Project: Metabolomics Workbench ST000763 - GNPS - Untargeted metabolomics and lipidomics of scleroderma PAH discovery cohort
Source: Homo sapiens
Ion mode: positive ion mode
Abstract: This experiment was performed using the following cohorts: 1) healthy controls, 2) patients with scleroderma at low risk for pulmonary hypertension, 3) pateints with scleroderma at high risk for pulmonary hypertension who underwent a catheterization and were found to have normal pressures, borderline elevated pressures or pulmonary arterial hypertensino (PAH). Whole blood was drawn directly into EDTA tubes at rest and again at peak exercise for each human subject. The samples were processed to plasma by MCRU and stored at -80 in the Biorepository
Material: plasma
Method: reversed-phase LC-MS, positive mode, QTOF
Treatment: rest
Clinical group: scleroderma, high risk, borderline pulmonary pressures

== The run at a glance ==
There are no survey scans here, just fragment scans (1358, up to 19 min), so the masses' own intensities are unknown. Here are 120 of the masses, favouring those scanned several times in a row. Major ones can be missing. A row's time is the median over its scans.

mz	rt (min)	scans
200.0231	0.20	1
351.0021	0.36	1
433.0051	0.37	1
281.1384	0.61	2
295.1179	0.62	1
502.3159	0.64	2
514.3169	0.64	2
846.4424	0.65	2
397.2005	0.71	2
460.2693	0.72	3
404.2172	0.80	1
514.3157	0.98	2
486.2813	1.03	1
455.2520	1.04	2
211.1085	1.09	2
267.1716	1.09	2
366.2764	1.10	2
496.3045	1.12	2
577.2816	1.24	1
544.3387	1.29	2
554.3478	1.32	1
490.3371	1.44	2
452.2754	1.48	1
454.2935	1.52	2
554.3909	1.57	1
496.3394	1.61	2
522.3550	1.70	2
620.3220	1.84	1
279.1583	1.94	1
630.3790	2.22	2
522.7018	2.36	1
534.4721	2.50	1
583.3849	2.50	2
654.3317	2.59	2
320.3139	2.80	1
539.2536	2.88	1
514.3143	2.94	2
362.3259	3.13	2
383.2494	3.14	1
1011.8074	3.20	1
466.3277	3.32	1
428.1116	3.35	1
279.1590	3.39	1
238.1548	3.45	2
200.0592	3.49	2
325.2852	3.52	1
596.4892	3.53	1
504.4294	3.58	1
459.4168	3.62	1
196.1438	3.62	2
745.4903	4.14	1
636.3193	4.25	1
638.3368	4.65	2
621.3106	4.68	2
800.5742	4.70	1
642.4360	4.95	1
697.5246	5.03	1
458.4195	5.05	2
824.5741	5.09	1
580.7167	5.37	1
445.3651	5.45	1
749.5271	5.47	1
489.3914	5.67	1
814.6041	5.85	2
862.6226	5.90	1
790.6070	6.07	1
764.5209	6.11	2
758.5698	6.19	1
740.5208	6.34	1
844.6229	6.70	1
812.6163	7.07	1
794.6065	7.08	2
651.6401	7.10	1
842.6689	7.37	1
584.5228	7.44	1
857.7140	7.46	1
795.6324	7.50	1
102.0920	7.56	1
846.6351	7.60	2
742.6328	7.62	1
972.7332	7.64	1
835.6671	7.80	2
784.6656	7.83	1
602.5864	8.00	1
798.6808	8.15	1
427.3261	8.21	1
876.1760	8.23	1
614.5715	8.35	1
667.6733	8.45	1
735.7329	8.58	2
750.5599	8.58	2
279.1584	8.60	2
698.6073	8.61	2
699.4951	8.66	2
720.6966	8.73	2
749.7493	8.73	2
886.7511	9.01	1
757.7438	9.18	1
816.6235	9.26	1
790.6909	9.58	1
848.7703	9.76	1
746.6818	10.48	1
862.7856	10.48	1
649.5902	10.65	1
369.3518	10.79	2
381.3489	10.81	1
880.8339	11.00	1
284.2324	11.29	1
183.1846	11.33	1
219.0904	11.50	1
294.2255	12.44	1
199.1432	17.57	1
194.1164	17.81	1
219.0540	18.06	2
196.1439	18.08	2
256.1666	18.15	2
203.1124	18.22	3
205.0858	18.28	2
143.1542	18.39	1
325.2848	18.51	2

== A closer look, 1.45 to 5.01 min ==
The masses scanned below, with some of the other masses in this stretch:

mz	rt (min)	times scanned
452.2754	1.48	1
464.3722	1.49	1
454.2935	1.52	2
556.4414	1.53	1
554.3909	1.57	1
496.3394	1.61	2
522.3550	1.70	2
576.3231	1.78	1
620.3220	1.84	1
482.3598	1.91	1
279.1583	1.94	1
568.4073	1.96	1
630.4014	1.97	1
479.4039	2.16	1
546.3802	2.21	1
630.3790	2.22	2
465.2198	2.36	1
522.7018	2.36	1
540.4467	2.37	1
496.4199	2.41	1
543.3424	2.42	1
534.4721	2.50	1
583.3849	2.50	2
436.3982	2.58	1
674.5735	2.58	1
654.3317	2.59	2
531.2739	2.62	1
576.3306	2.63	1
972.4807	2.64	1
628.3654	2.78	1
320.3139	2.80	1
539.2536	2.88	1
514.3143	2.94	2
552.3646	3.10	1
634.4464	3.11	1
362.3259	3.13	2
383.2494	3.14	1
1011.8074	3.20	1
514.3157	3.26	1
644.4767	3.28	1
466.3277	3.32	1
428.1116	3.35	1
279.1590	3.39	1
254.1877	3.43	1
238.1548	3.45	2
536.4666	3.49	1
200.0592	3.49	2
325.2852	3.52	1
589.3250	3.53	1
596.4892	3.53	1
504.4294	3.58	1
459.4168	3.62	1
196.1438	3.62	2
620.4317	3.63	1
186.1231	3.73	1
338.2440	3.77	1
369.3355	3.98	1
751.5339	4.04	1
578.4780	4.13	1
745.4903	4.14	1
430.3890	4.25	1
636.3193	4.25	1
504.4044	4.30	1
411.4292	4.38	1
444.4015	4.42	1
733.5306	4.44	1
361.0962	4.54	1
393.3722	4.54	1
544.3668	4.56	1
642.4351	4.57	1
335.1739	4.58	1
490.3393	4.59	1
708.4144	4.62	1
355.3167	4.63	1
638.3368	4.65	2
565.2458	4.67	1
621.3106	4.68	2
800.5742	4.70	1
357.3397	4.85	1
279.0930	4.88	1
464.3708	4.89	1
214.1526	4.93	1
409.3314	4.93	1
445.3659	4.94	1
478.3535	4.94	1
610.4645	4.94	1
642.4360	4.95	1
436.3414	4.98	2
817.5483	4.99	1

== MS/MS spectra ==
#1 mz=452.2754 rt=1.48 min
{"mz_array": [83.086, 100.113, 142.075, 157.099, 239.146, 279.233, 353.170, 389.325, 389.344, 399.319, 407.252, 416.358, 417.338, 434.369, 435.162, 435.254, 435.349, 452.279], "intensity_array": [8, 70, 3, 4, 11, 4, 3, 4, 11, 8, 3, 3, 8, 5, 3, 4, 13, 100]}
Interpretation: Tentative composition C21H43NO7P+. The call may need more than this one scan.

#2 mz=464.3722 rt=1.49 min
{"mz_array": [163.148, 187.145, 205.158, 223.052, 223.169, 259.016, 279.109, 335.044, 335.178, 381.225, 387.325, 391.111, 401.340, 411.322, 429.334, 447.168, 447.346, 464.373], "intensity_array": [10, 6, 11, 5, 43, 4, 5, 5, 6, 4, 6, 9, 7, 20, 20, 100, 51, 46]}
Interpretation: Likely formula C28H46O4 ([M+NH4]+, ion C28H50NO4+). This scan alone may not settle the call.
Peak formulas, by exact mass: 464.373 C28H50NO4+ precursor; 447.346 C28H47O4+ (NH3 lost); 429.334 C28H45O3+ (H2O + NH3 lost); 401.340 C27H45O2+ (CH5NO2 lost); 387.325 C26H43O2+ (C2H7NO2 lost); 223.169 C14H23O2+; 205.158 C14H21O+; 163.148 C12H19+

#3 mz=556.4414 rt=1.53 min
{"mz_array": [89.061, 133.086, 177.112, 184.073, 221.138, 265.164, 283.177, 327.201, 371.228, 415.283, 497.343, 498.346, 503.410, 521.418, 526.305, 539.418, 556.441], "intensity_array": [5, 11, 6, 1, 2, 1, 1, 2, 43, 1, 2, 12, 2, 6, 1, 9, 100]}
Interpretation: Tentatively Octaethylene glycol monododecyl ether, CCCCCCCCCCCCOCCOCCOCCOCCOCCOCCOCCOCCO or a related isomer (C28H58O9, [M+NH4]+).
Peak formulas, by exact mass: 556.441 C28H62NO9+ precursor; 539.418 C28H59O9+ (NH3 lost); 371.228 C16H35O9+; 327.201 C14H31O8+; 177.112 C8H17O4+; 133.086 C6H13O3+; 89.061 C4H9O2+

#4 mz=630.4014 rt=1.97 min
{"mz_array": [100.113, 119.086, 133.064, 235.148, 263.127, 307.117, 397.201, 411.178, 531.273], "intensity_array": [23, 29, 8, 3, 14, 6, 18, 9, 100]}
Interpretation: Small ions: 119.086 C9H11+, 100.113 C6H14N+. No formula scored well. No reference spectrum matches.

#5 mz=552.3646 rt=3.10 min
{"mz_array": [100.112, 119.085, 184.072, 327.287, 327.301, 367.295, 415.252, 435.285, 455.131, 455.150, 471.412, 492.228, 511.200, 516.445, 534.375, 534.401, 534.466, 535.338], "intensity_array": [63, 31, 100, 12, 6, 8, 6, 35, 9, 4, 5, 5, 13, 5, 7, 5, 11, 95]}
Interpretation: Neutral losses: NH3 to 535.338. Small ions: 119.085 C9H11+, 100.112 C6H14N+. No formula scored well. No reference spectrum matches.

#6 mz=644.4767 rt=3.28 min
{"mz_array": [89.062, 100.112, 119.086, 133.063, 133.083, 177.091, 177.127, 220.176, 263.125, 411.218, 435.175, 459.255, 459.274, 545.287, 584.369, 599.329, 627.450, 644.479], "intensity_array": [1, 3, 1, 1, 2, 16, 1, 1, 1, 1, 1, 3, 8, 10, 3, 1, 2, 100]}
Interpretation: Neutral losses: NH3 to 627.450. Small ions: 119.086 C9H11+, 100.112 C6H14N+. No formula scored well. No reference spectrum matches.

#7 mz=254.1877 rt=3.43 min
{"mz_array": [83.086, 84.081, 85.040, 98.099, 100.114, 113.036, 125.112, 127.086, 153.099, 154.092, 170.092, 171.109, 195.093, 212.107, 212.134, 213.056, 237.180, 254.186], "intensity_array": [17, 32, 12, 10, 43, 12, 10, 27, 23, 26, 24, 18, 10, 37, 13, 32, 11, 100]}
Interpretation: Small ions: 85.040 C3H5N2O+, 84.081 C5H10N+, 83.086 C6H11+. Often a marker: 84.081 (lysine or pipecolate immonium); isomers are possible. No formula scored well. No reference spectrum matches.

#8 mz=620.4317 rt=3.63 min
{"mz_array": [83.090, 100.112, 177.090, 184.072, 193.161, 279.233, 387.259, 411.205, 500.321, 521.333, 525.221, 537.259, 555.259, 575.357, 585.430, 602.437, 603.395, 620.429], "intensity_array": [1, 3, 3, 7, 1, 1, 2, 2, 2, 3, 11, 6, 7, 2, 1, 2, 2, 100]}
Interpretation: PC 24:1, C32H62NO8P, [M+H]+; phosphatidylcholine by its class-specific fragments. Sum composition; the individual chains are not resolved.
Peak formulas, by exact mass: 620.429 C32H63NO8P+ precursor; 279.233 C18H31O2+; 184.072 C5H15NO4P+; 100.112 C6H14N+

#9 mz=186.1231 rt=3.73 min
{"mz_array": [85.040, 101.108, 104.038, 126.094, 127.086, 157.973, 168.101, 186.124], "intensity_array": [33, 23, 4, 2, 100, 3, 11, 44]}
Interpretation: Tentative formulas, best first: C8H16N3O2+ 0.52. If right, neutral C8H15N3O2, [M+H]+. Assuming C8H16N3O2+: assigned ions: 127.086 C6H11N2O+, 101.108 C5H13N2+, 85.040 C3H5N2O+. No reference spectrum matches.

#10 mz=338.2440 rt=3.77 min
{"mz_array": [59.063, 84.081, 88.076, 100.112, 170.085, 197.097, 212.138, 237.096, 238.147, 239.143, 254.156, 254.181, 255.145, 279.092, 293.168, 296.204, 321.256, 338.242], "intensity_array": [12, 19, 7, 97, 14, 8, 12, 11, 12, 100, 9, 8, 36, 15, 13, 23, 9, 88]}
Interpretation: Small ions: 100.112 C6H14N+, 88.076 C4H10NO+, 84.081 C5H10N+. Often a marker: 84.081 (lysine or pipecolate immonium); isomers are possible. No formula scored well. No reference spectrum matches.

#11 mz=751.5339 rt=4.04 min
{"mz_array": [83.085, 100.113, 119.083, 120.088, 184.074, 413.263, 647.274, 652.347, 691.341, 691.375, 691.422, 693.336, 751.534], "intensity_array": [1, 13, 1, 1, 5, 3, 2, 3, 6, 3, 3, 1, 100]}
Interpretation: Small ions: 100.113 C6H14N+, 83.085 C6H11+. No formula scored well. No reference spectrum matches.

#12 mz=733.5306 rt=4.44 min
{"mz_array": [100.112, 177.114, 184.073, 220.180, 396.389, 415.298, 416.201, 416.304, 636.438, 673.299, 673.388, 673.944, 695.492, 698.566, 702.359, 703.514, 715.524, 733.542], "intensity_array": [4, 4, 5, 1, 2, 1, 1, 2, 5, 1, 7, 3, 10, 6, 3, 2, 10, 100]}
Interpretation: Neutral losses: H2O to 715.524. Small ions: 100.112 C6H14N+. No formula scored well. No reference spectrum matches.

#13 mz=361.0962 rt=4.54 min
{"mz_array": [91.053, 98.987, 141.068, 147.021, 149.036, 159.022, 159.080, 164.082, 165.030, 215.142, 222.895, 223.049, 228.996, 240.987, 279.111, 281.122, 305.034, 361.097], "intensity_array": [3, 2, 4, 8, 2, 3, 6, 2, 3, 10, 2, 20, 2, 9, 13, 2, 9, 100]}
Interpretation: Tentative composition C15H23O6P2+. May be an in-source fragment.
Peak formulas, by exact mass: 361.097 C15H23O6P2+ precursor; 305.034 C11H15O6P2+ (C4H8 lost); 223.049 C4H17O6P2+; 164.082 C10H12O2+•; 159.080 C11H11O+; 149.036 C5H10O3P+; 147.021 C5H8O3P+; 141.068 C4H14O3P+; 91.053 C7H7+

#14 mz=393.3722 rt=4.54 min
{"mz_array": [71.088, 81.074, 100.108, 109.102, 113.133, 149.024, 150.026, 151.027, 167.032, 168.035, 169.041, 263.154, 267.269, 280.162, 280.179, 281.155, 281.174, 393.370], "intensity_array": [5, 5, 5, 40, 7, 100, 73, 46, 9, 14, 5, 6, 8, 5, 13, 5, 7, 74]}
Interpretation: Tentative composition C26H49O2+. Another ion of the same compound would help confirm this.

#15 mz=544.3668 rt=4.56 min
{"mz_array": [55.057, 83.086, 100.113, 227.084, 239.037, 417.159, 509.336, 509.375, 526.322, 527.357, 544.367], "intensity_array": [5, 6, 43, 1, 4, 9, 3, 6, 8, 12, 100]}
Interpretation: Small ions: 100.113 C6H14N+, 83.086 C6H11+. No formula scored well. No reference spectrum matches.

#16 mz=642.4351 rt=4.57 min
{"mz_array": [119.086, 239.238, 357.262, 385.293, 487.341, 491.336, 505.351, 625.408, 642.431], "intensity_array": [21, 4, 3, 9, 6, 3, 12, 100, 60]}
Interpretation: Neutral losses: NH3 to 625.408. Tentative formulas, best first: C38H60NO7+ 0.83. If right, neutral C38H56O7, [M+NH4]+. Assuming C38H60NO7+: peaks explained: 625.408 C38H57O7+, 505.351 C30H49O6+, 487.341 C30H47O5+, 385.293 C22H41O5+, 119.086 C9H11+. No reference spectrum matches.

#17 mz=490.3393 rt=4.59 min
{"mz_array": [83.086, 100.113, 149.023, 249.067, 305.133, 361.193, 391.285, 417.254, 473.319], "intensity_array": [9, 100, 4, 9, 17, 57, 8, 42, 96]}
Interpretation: Small ions: 100.113 C6H14N+, 83.086 C6H11+. No formula scored well. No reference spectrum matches.

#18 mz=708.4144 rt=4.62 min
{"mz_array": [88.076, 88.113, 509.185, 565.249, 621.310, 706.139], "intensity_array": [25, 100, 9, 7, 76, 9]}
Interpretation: Small ions: 88.113 C5H14N+, 88.076 C4H10NO+. No formula scored well. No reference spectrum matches.

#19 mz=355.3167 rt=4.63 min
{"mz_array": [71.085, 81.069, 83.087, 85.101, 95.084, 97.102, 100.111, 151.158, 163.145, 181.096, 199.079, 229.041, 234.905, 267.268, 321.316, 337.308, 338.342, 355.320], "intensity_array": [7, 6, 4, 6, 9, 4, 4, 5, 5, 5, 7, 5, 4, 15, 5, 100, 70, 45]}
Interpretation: Small ions: 85.101 C6H13+, 71.085 C5H11+. No formula scored well. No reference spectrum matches.

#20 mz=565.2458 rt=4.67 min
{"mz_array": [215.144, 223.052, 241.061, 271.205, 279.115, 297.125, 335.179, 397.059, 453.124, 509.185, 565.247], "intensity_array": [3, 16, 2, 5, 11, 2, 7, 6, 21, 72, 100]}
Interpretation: Tentative composition C29H43O7P2+.
Peak formulas, by exact mass: 565.247 C29H43O7P2+ precursor; 509.185 C25H35O7P2+ (C4H8 lost); 453.124 C21H27O7P2+; 397.059 C17H19O7P2+; 279.115 C15H20O3P+; 271.205 C19H27O+; 223.052 C11H12O3P+; 215.144 C15H19O+

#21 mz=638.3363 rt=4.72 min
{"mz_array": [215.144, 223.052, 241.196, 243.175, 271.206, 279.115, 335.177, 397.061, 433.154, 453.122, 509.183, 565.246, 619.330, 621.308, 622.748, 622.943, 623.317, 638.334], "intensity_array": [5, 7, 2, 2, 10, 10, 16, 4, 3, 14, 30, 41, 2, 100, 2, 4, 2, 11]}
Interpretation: Tentative composition C33H54NO7P2+.
Peak formulas, by exact mass: 638.334 C33H54NO7P2+ precursor; 621.308 C33H51O7P2+ (NH3 lost); 565.246 C29H43O7P2+ (C4H11N lost); 509.183 C25H35O7P2+; 453.122 C21H27O7P2+; 397.061 C17H19O7P2+; 279.115 C15H20O3P+; 271.206 C19H27O+; 223.052 C11H12O3P+; 215.144 C15H19O+
Chance of each structure for C33H50O7P2 [M+NH4]+: CC(C)(C)c1ccc(OP2OCC3(CO2)COP(=O)(Oc2ccc(C(C)(C)C)cc2C(C)(C)C)OC3)c(C(C)(C)C)c1 (0.39); something else (0.61)

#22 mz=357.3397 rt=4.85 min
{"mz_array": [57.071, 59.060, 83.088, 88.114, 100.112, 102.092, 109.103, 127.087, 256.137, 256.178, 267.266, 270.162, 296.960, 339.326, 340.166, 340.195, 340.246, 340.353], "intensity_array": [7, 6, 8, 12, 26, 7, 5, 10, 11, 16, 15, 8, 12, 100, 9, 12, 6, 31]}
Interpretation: Small ions: 102.092 C5H12NO+, 100.112 C6H14N+, 59.060 C2H7N2+, 57.071 C4H9+. No formula scored well. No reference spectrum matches.

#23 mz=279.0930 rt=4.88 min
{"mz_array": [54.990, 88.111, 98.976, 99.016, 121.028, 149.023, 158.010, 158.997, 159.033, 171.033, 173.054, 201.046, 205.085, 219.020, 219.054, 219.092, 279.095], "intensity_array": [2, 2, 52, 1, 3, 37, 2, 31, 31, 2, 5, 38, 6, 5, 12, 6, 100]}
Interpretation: Ion formula C18H16OP+; adduct and structure open. Much of the strong signal is not assigned to this ion.

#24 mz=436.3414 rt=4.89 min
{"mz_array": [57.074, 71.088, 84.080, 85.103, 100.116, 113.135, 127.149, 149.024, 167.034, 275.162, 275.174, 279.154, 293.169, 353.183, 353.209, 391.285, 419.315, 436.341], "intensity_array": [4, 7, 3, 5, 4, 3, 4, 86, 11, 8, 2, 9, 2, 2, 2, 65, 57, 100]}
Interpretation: Likely Diisononyl phthalate, CC(C)CCCCCCOC(=O)c1ccccc1C(=O)OCCCCCCC(C)C or a close isomer (C26H42O4, [M+NH4]+).
Peak formulas, by exact mass: 436.341 C26H46NO4+ precursor; 419.315 C26H43O4+ (NH3 lost); 391.285 C24H39O4+ (C2H7N lost); 167.034 C8H7O4+; 149.024 C8H5O3+; 127.149 C9H19+

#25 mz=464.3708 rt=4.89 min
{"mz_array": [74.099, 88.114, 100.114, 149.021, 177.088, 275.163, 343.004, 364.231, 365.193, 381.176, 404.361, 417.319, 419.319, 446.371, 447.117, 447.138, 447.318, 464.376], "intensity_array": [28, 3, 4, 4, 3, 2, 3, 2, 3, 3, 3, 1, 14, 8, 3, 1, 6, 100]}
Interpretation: Tentative composition C28H50NO4+. This scan alone may not settle the call.

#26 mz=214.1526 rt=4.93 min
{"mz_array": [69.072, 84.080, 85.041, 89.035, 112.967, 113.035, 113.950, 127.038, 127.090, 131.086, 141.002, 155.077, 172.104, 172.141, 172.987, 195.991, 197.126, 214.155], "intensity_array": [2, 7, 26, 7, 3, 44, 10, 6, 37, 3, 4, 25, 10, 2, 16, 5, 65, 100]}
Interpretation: Neutral losses: NH3 to 197.126. Small ions: 84.080 C5H10N+. No formula scored well. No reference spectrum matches.

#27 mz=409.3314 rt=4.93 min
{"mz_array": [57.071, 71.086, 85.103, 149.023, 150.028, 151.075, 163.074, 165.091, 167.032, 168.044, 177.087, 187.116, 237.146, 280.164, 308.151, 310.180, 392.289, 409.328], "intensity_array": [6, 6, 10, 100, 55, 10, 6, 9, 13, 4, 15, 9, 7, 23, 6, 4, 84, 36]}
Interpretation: Tentative composition C25H45O4+. This scan alone may not settle the call.

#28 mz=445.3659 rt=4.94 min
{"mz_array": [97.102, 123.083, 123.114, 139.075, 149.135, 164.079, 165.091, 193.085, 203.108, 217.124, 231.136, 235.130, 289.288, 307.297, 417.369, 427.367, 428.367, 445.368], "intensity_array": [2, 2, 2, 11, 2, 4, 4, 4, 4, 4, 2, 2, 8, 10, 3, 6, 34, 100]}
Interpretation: Tentative composition C29H49O3+. This scan alone may not settle the call.
Peak formulas, by exact mass: 445.368 C29H49O3+ precursor; 428.367 C29H48O2+•; 289.288 C21H37+; 193.085 C11H13O3+; 165.091 C10H13O2+; 139.075 C8H11O2+

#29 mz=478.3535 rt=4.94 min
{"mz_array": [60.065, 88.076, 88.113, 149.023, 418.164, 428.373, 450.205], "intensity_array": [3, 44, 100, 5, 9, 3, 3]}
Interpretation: Tentative formulas, best first: C28H48NO5+ 0.65. If right, neutral C28H47NO5, [M+H]+. Assuming C28H48NO5+: fragment formulas: 149.023 C8H5O3+, 88.113 C5H14N+, 88.076 C4H10NO+. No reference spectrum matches.

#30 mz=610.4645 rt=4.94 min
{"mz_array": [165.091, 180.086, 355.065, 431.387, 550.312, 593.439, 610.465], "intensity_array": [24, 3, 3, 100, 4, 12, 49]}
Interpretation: Tentatively Cc1c(C)c2c(c(C)c1OC1OC(CO)C(O)C(O)C1O)CCC(C)(CCCC(C)CCCC(C)CCCC(C)C)O2 or a related isomer (C35H60O7, [M+NH4]+).
Peak formulas, by exact mass: 610.465 C35H64NO7+ precursor; 593.439 C35H61O7+ (NH3 lost); 431.387 C29H51O2+; 165.091 C10H13O2+

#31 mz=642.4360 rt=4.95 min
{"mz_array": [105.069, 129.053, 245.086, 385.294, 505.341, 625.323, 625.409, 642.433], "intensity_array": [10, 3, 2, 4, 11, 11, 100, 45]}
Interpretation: Tentative composition C38H60NO7+.
Peak formulas, by exact mass: 642.433 C38H60NO7+ precursor; 625.409 C38H57O7+ (NH3 lost); 505.341 C29H47NO6+•; 385.294 C22H41O5+; 105.069 C8H9+
Chance of each structure for C38H56O7 [M+NH4]+: CCCCCCCCCCCCCCCC(=O)OCC(O)C1OC(c2ccc(C)cc2)OC2COC(c3ccc(C)cc3)OC21 (in silico) (0.10); something else (0.90)

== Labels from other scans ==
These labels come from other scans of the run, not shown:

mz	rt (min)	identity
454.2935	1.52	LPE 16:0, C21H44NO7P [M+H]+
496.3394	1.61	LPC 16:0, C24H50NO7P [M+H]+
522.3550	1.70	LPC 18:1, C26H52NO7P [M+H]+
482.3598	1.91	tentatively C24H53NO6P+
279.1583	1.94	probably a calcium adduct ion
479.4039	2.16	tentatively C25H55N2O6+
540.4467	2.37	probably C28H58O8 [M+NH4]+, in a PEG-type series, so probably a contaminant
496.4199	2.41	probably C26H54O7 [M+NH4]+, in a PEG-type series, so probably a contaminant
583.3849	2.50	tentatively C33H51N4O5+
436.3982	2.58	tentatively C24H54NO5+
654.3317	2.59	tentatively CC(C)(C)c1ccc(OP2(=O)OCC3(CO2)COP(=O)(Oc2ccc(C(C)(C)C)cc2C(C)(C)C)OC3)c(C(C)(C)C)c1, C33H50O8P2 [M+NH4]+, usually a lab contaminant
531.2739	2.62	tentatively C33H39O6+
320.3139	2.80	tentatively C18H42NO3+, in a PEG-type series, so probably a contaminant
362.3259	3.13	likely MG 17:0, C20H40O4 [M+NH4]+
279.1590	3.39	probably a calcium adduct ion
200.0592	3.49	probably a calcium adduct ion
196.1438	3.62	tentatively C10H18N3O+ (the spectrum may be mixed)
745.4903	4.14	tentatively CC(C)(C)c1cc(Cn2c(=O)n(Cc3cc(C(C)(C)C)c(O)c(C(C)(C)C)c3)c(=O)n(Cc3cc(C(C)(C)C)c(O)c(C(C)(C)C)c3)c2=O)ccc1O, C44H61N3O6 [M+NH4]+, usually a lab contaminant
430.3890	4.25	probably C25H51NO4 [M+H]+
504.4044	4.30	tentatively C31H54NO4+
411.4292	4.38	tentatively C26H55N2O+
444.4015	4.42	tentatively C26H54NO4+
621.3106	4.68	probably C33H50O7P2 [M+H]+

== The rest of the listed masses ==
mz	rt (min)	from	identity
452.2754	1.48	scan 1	tentatively C21H43NO7P+
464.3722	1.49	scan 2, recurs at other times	probably C28H46O4 [M+NH4]+ (perhaps background, or a peak's tail)
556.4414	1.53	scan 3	tentatively Octaethylene glycol monododecyl ether or an isomer, C28H58O9 [M+NH4]+, usually a lab contaminant
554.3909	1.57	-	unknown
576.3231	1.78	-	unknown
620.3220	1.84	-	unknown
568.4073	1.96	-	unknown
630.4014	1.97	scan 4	unknown
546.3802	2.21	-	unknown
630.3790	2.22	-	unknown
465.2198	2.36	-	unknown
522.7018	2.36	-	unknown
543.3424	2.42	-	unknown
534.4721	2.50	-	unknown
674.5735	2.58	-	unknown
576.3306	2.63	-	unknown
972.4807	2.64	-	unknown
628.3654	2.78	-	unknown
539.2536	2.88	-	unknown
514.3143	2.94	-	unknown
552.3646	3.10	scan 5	unknown
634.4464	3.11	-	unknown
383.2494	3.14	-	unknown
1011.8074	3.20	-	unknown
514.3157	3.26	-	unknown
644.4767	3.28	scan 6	unknown
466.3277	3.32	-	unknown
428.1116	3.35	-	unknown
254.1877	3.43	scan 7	unknown
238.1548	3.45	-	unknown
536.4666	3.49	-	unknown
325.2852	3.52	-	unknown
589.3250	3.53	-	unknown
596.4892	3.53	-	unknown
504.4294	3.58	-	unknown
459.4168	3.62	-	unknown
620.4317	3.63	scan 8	PC 24:1, C32H62NO8P [M+H]+
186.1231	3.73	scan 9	unknown
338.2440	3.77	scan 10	unknown
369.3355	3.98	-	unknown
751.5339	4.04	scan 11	unknown
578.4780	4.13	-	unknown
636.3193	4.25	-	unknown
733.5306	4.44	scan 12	unknown
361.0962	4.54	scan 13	tentatively C15H23O6P2+
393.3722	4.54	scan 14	tentatively C26H49O2+
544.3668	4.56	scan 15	unknown
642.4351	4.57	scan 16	unknown
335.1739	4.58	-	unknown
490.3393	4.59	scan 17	unknown
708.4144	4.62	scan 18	unknown
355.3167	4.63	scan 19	unknown
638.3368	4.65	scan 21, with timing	probably [M+NH4]+ of the molecule that gives 621.3106 (C33H50O7P2)
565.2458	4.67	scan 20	tentatively C29H43O7P2+
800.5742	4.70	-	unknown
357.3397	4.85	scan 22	unknown
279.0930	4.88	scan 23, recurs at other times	probably C18H16OP+ (the spectrum may be mixed) (perhaps background, or a peak's tail)
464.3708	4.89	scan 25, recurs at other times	tentatively C28H50NO4+ (perhaps background, or a peak's tail)
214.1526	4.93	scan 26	unknown
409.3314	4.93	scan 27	tentatively C25H45O4+
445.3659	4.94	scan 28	tentatively C29H49O3+
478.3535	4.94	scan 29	unknown
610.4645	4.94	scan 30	tentatively Cc1c(C)c2c(c(C)c1OC1OC(CO)C(O)C(O)C1O)CCC(C)(CCCC(C)CCCC(C)CCCC(C)C)O2 or an isomer, C35H60O7 [M+NH4]+
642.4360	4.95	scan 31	tentatively C38H60NO7+
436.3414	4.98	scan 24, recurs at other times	likely Diisononyl phthalate or an isomer, C26H42O4 [M+NH4]+, usually a lab contaminant (perhaps background, or a peak's tail)
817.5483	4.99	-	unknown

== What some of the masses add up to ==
- At 4.68 min, 2 masses probably come from one molecule, C33H50O7P2: 621.3106 [M+H]+ and 638.3368 [M+NH4]+.